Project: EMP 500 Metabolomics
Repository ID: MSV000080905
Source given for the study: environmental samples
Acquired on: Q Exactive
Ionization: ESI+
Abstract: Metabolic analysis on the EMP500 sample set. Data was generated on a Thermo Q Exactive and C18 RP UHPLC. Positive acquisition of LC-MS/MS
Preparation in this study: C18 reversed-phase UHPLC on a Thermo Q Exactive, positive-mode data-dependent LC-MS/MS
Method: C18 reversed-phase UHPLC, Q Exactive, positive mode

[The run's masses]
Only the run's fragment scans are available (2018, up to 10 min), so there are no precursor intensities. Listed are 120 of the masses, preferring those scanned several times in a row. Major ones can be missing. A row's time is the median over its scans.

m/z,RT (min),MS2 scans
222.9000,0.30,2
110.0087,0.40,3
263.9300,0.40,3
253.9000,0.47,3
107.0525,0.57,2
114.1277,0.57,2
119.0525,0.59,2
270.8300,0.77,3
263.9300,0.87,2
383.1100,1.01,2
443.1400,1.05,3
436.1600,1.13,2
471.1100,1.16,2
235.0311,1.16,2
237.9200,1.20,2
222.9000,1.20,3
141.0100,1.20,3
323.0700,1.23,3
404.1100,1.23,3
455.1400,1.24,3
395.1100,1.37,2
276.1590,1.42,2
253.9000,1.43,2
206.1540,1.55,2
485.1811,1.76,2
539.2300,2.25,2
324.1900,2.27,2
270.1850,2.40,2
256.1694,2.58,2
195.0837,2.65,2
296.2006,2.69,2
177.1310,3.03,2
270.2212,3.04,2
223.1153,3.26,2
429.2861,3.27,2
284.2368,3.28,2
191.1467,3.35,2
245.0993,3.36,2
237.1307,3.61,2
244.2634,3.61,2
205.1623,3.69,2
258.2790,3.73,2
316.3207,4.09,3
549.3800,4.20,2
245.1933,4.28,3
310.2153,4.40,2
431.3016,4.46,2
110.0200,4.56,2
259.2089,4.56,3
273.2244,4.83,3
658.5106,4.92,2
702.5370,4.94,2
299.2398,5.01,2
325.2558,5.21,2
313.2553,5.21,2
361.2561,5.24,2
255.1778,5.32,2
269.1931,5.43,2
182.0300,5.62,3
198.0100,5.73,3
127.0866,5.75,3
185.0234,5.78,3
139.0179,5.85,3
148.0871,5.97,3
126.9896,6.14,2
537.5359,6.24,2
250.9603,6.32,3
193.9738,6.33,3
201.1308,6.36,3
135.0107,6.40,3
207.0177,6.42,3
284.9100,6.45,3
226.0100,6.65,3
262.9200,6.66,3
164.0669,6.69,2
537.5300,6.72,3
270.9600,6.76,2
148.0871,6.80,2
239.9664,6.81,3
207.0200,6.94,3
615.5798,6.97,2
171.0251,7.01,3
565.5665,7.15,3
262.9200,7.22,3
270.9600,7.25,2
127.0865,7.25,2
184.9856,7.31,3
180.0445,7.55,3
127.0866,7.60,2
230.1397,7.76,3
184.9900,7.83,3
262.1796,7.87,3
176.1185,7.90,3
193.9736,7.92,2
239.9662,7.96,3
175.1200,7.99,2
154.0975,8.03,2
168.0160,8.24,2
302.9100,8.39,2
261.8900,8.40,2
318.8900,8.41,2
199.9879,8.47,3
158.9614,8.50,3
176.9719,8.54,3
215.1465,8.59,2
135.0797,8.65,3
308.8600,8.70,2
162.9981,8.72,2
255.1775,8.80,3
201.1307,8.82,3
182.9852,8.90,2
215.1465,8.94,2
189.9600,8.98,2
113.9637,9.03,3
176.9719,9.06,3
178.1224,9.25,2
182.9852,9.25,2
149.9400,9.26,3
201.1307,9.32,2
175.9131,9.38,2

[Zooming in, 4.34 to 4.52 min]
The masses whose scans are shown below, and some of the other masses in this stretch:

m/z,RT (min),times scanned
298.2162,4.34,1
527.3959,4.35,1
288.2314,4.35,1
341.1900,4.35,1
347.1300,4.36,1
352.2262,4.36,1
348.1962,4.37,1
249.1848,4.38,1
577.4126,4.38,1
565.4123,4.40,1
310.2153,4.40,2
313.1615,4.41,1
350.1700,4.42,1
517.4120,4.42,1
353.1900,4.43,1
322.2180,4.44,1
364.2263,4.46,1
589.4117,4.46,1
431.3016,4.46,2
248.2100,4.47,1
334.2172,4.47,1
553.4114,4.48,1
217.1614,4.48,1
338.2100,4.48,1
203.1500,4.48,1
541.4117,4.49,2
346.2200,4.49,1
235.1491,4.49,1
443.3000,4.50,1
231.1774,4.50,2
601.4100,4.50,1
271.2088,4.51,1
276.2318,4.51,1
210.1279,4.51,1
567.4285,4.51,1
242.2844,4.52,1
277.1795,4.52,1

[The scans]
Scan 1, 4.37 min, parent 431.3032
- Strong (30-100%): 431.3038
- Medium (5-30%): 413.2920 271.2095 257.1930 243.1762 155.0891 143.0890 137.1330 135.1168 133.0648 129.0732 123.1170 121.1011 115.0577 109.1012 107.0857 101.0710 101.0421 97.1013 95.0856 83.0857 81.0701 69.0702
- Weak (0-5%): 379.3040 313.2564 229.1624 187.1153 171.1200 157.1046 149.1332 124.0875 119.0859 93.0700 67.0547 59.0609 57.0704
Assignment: Mass differences fit H2O to 413.2920. Fragments with one fitting formula: 137.1330 C10H17+, 135.1168 C10H15+, 124.0875 C6H10N3+, 123.1170 C9H15+, 121.1011 C9H13+, 119.0859 C9H11+, 109.1012 C8H13+, 107.0857 C8H11+, 101.0710 C4H9N2O+, 97.1013 C7H13+, 95.0856 C7H11+, 93.0700 C7H9+, 83.0857 C6H11+, 81.0701 C6H9+, 69.0702 C5H9+, 67.0547 C5H7+, 59.0609 C2H7N2+, 57.0704 C4H9+. Formula: undetermined. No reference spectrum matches.

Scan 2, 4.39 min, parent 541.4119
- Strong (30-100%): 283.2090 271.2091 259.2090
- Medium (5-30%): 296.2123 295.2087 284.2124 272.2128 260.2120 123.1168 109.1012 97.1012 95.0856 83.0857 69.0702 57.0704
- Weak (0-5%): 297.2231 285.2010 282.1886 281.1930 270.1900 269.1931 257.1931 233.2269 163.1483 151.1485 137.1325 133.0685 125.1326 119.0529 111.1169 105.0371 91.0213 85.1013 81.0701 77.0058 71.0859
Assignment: Possibly a dimer of the ion at 271.2091. Fragments with one fitting formula: 123.1168 C9H15+, 109.1012 C8H13+, 97.1012 C7H13+, 95.0856 C7H11+, 83.0857 C6H11+, 69.0702 C5H9+, 57.0704 C4H9+. Formula: undetermined. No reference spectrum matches.

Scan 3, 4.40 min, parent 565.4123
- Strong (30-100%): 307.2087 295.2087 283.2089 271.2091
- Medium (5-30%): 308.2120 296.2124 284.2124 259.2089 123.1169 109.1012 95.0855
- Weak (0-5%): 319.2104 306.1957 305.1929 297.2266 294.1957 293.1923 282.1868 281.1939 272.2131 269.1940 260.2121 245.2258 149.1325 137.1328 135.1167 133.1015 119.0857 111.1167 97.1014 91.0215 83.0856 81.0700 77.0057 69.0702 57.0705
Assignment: Possibly a dimer of the ion at 283.2089. Fragments with one fitting formula: 123.1169 C9H15+, 109.1012 C8H13+, 95.0855 C7H11+. Formula: undetermined. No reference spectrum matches.

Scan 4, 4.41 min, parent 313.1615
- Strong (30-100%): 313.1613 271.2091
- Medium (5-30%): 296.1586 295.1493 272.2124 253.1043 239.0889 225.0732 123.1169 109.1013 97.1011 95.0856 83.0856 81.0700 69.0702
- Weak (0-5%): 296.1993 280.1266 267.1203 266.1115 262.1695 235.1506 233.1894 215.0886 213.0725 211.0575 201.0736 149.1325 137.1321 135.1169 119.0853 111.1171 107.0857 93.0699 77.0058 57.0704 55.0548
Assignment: Fragments with one fitting formula: 135.1169 C10H15+, 123.1169 C9H15+, 119.0853 C9H11+, 111.1171 C8H15+, 109.1013 C8H13+, 107.0857 C8H11+, 97.1011 C7H13+, 95.0856 C7H11+, 83.0856 C6H11+, 81.0700 C6H9+, 69.0702 C5H9+, 57.0704 C4H9+, 55.0548 C4H7+. Formula: undetermined. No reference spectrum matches.

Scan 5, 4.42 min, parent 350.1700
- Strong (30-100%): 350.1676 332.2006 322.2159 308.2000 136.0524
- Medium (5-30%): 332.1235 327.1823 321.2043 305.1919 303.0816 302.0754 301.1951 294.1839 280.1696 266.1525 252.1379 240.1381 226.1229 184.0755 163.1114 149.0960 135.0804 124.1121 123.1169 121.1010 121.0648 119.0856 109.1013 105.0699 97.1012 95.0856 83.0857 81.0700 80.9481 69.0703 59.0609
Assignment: Fragments with one fitting formula: 163.1114 C11H15O+, 149.0960 C10H13O+, 135.0804 C9H11O+, 124.1121 C8H14N+, 123.1169 C9H15+, 121.1010 C9H13+, 121.0648 C8H9O+, 119.0856 C9H11+, 109.1013 C8H13+, 105.0699 C8H9+, 97.1012 C7H13+, 95.0856 C7H11+, 83.0857 C6H11+, 81.0700 C6H9+, 69.0703 C5H9+, 59.0609 C2H7N2+. Formula: undetermined. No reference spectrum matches.

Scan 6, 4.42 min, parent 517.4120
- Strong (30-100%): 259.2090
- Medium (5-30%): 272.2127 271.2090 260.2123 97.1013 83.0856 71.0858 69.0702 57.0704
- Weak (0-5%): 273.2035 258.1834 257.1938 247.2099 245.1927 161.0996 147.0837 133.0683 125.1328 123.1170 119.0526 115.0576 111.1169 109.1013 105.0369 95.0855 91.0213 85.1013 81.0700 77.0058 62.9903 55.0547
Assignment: Possibly a dimer of the ion at 259.2090. Fragments with one fitting formula: 97.1013 C7H13+, 83.0856 C6H11+, 71.0858 C5H11+, 69.0702 C5H9+, 57.0704 C4H9+. Formula: undetermined. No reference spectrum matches.

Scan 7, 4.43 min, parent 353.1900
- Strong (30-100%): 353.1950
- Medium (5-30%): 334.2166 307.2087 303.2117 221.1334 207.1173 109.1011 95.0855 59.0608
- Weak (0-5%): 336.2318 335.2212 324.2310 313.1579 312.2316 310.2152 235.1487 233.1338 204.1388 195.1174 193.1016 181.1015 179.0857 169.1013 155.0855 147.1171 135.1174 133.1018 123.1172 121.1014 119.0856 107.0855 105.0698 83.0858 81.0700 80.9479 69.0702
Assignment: Fragments with one fitting formula: 169.1013 C13H13+, 155.0855 C12H11+, 147.1171 C11H15+, 135.1174 C10H15+, 123.1172 C9H15+, 121.1014 C9H13+, 119.0856 C9H11+, 109.1011 C8H13+, 107.0855 C8H11+, 105.0698 C8H9+, 95.0855 C7H11+, 83.0858 C6H11+, 81.0700 C6H9+, 69.0702 C5H9+, 59.0608 C2H7N2+. Formula: undetermined. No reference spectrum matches.

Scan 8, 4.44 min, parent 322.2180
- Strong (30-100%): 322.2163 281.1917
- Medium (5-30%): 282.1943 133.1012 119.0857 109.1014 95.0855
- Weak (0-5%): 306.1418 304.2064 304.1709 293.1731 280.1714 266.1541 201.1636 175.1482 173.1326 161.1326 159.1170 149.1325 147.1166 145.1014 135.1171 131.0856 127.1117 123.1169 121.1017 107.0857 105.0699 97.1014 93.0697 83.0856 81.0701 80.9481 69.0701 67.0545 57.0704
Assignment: Best ion formula, uncertain: C22H28NO+.

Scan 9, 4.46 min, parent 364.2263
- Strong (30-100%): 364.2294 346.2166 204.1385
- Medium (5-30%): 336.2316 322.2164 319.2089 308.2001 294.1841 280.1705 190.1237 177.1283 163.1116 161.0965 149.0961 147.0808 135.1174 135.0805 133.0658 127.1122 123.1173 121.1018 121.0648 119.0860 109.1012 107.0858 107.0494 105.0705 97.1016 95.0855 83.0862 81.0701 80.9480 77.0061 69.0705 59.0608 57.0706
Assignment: Best ion formula, uncertain: C24H30NO2+. This scan alone may not settle the call. Confidence 0.78.
Annotated peaks: 57.0706: C4H9+ | 69.0705: C5H9+ | 81.0701: C6H9+ | 83.0862: C6H11+ | 95.0855: C7H11+ | 97.1016: C7H13+ | 105.0705: C8H9+ | 107.0494: C7H7O+ | 107.0858: C8H11+ | 109.1012: C8H13+ | 119.0860: C9H11+ | 121.0648: C8H9O+ | 121.1018: C9H13+ | 123.1173: C9H15+ | 127.1122: C8H15O+ | 133.0658: C9H9O+ | 135.0805: C9H11O+ | 135.1174: C10H15+ | 147.0808: C10H11O+ | 149.0961: C10H13O+ | 161.0965: C11H13O+ | 163.1116: C11H15O+ | 177.1283: C12H17O+ | 190.1237: C12H16NO+ | 204.1385: C13H18NO+ | 280.1705: C19H22NO+ | 308.2001: C21H26NO+ | 322.2164: C22H28NO+ | 336.2316: C23H30NO+ | 346.2166: C24H28NO+ | 364.2294: precursor

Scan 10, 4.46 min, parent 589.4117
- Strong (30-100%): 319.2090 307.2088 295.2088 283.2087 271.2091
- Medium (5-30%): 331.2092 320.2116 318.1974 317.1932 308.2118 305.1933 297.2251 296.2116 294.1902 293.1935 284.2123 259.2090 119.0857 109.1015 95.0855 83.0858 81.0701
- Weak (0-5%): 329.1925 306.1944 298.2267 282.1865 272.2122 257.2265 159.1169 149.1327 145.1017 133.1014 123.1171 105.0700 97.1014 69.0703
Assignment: Possibly a dimer of the ion at 295.2088. Fragments with one fitting formula: 119.0857 C9H11+, 109.1015 C8H13+, 95.0855 C7H11+, 83.0858 C6H11+, 81.0701 C6H9+. Formula: undetermined. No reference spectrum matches.

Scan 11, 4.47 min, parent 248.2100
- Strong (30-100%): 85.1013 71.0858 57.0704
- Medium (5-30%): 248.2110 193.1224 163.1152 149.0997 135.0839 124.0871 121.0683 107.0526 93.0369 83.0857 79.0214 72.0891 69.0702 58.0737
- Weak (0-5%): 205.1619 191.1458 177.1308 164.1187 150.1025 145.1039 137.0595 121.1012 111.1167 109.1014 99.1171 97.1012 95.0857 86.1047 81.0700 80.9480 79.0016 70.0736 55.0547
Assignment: Fragments with one fitting formula: 85.1013 C6H13+, 83.0857 C6H11+, 71.0858 C5H11+, 69.0702 C5H9+, 57.0704 C4H9+. Formula: undetermined. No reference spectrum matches.

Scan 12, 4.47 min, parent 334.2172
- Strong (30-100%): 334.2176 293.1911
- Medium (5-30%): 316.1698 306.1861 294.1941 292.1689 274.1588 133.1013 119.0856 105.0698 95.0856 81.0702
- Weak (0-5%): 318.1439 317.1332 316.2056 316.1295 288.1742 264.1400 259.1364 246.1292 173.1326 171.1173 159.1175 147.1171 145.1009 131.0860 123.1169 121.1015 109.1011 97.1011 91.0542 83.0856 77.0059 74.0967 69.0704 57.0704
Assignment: Mass differences fit C2H4 to 306.1861. Candidate ion formulas, none certain: C23H28NO+ 0.88. If C23H28NO+: fragments: 306.1861 C21H24NO+, 293.1911 C21H25O+, 292.1689 C20H22NO+, 288.1742 C21H22N+, 274.1588 C20H20N+, 159.1175 C12H15+, 145.1009 C11H13+, 133.1013 C10H13+, 119.0856 C9H11+, 109.1011 C8H13+, 105.0698 C8H9+, 95.0856 C7H11+, 81.0702 C6H9+, 69.0704 C5H9+. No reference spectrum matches.

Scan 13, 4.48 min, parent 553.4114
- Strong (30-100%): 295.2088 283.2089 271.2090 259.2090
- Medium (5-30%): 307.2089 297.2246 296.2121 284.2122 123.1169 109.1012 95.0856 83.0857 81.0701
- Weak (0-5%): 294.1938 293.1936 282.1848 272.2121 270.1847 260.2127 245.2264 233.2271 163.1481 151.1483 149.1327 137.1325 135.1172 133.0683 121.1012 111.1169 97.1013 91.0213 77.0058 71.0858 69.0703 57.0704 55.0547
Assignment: Fragments with one fitting formula: 123.1169 C9H15+, 109.1012 C8H13+, 95.0856 C7H11+, 83.0857 C6H11+, 81.0701 C6H9+. Formula: undetermined. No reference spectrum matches.

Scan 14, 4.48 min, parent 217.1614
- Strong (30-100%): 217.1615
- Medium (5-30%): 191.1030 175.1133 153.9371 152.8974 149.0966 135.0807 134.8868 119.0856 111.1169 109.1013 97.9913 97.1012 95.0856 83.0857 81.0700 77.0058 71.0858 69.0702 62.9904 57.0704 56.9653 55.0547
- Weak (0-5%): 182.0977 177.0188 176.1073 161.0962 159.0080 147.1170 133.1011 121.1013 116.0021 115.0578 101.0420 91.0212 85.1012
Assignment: C12H25OS+; most likely C12H24OS as [M+H]+. No structure assigned. Confidence 0.87.
Ranked candidates for C12H24OS [M+H]+: 0.10 CCCCCCCCCCCC=S=O (in silico) | 0.90 not listed
Annotated peaks: 55.0547: C4H7+ | 57.0704: C4H9+ | 62.9904: CH3OS+ | 69.0702: C5H9+ | 71.0858: C5H11+ | 77.0058: C2H5OS+ | 81.0700: C6H9+ | 83.0857: C6H11+ | 85.1012: C6H13+ | 91.0212: C3H7OS+ | 95.0856: C7H11+ | 97.1012: C7H13+ | 101.0420: C5H9S+ | 109.1013: C8H13+ | 111.1169: C8H15+ | 115.0578: C6H11S+ | 121.1013: C9H13+ | 217.1615: precursor

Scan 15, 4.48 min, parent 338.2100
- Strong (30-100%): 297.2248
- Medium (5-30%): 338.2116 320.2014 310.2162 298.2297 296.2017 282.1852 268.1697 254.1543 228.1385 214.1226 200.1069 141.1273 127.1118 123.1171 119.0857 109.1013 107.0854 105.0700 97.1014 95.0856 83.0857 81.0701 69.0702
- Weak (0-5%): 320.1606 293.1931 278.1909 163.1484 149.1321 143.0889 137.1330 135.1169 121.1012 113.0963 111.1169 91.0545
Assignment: Mass differences fit CO to 310.2162. Fragments with one fitting formula: 141.1273 C9H17O+, 127.1118 C8H15O+, 123.1171 C9H15+, 119.0857 C9H11+, 109.1013 C8H13+, 107.0854 C8H11+, 105.0700 C8H9+, 97.1014 C7H13+, 95.0856 C7H11+, 83.0857 C6H11+, 81.0701 C6H9+, 69.0702 C5H9+. Formula: undetermined. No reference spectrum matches.

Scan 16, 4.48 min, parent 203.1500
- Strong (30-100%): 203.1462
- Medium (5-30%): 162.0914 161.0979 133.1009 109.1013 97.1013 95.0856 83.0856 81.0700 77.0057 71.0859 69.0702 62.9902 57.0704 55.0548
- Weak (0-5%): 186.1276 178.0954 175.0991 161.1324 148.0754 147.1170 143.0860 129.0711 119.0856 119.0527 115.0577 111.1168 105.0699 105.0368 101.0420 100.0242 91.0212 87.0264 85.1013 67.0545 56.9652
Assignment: Fragments with one fitting formula: 111.1168 C8H15+, 109.1013 C8H13+, 97.1013 C7H13+, 95.0856 C7H11+, 85.1013 C6H13+, 83.0856 C6H11+. Formula: undetermined. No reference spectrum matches.

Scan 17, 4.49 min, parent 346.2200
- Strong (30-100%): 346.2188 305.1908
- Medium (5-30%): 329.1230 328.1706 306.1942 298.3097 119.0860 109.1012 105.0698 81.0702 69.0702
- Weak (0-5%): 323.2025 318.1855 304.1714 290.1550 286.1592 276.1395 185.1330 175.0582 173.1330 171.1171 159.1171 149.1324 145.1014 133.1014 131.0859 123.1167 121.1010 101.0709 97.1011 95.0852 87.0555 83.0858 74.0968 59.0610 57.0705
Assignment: Fragments with one fitting formula: 119.0860 C9H11+, 109.1012 C8H13+, 105.0698 C8H9+, 81.0702 C6H9+, 69.0702 C5H9+. Formula: undetermined. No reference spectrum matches.

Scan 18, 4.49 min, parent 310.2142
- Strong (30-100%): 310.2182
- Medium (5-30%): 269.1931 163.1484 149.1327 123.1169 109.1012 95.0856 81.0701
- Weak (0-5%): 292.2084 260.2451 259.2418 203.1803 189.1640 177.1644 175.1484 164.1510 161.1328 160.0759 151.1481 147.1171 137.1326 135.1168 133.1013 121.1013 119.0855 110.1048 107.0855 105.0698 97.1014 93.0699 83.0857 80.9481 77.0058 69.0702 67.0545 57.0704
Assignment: Fragments with one fitting formula: 163.1484 C12H19+, 161.1328 C12H17+, 151.1481 C11H19+, 149.1327 C11H17+, 147.1171 C11H15+, 137.1326 C10H17+, 135.1168 C10H15+, 133.1013 C10H13+, 123.1169 C9H15+, 121.1013 C9H13+, 119.0855 C9H11+, 109.1012 C8H13+, 107.0855 C8H11+, 105.0698 C8H9+, 97.1014 C7H13+, 95.0856 C7H11+, 93.0699 C7H9+, 83.0857 C6H11+, 81.0701 C6H9+, 69.0702 C5H9+, 67.0545 C5H7+, 57.0704 C4H9+. Formula: undetermined. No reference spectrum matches.

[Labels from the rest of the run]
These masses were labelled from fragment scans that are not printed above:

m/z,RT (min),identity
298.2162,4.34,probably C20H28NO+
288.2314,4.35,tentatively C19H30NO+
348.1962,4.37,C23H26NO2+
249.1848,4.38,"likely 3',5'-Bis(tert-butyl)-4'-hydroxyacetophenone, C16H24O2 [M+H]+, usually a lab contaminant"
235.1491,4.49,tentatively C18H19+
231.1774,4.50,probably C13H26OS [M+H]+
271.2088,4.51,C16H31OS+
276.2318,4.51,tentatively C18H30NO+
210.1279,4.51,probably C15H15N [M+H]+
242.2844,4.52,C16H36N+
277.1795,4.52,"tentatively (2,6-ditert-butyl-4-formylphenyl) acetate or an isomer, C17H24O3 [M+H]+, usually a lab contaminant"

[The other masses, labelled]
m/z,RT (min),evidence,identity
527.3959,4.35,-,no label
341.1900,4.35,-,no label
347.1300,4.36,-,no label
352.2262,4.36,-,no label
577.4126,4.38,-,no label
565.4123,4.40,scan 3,no label
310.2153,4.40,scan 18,no label
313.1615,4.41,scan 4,no label
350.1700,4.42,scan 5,no label
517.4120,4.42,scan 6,no label
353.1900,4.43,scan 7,no label
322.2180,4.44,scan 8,tentatively C22H28NO+
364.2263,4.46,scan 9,tentatively C24H30NO2+
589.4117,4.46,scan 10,no label
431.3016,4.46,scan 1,no label
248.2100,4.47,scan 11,no label
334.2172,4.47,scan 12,no label
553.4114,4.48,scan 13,no label
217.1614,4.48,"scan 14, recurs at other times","probably C12H24OS [M+H]+ (perhaps background, or a peak's tail)"
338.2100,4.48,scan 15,no label
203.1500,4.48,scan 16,no label
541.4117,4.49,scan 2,no label
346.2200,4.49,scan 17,no label
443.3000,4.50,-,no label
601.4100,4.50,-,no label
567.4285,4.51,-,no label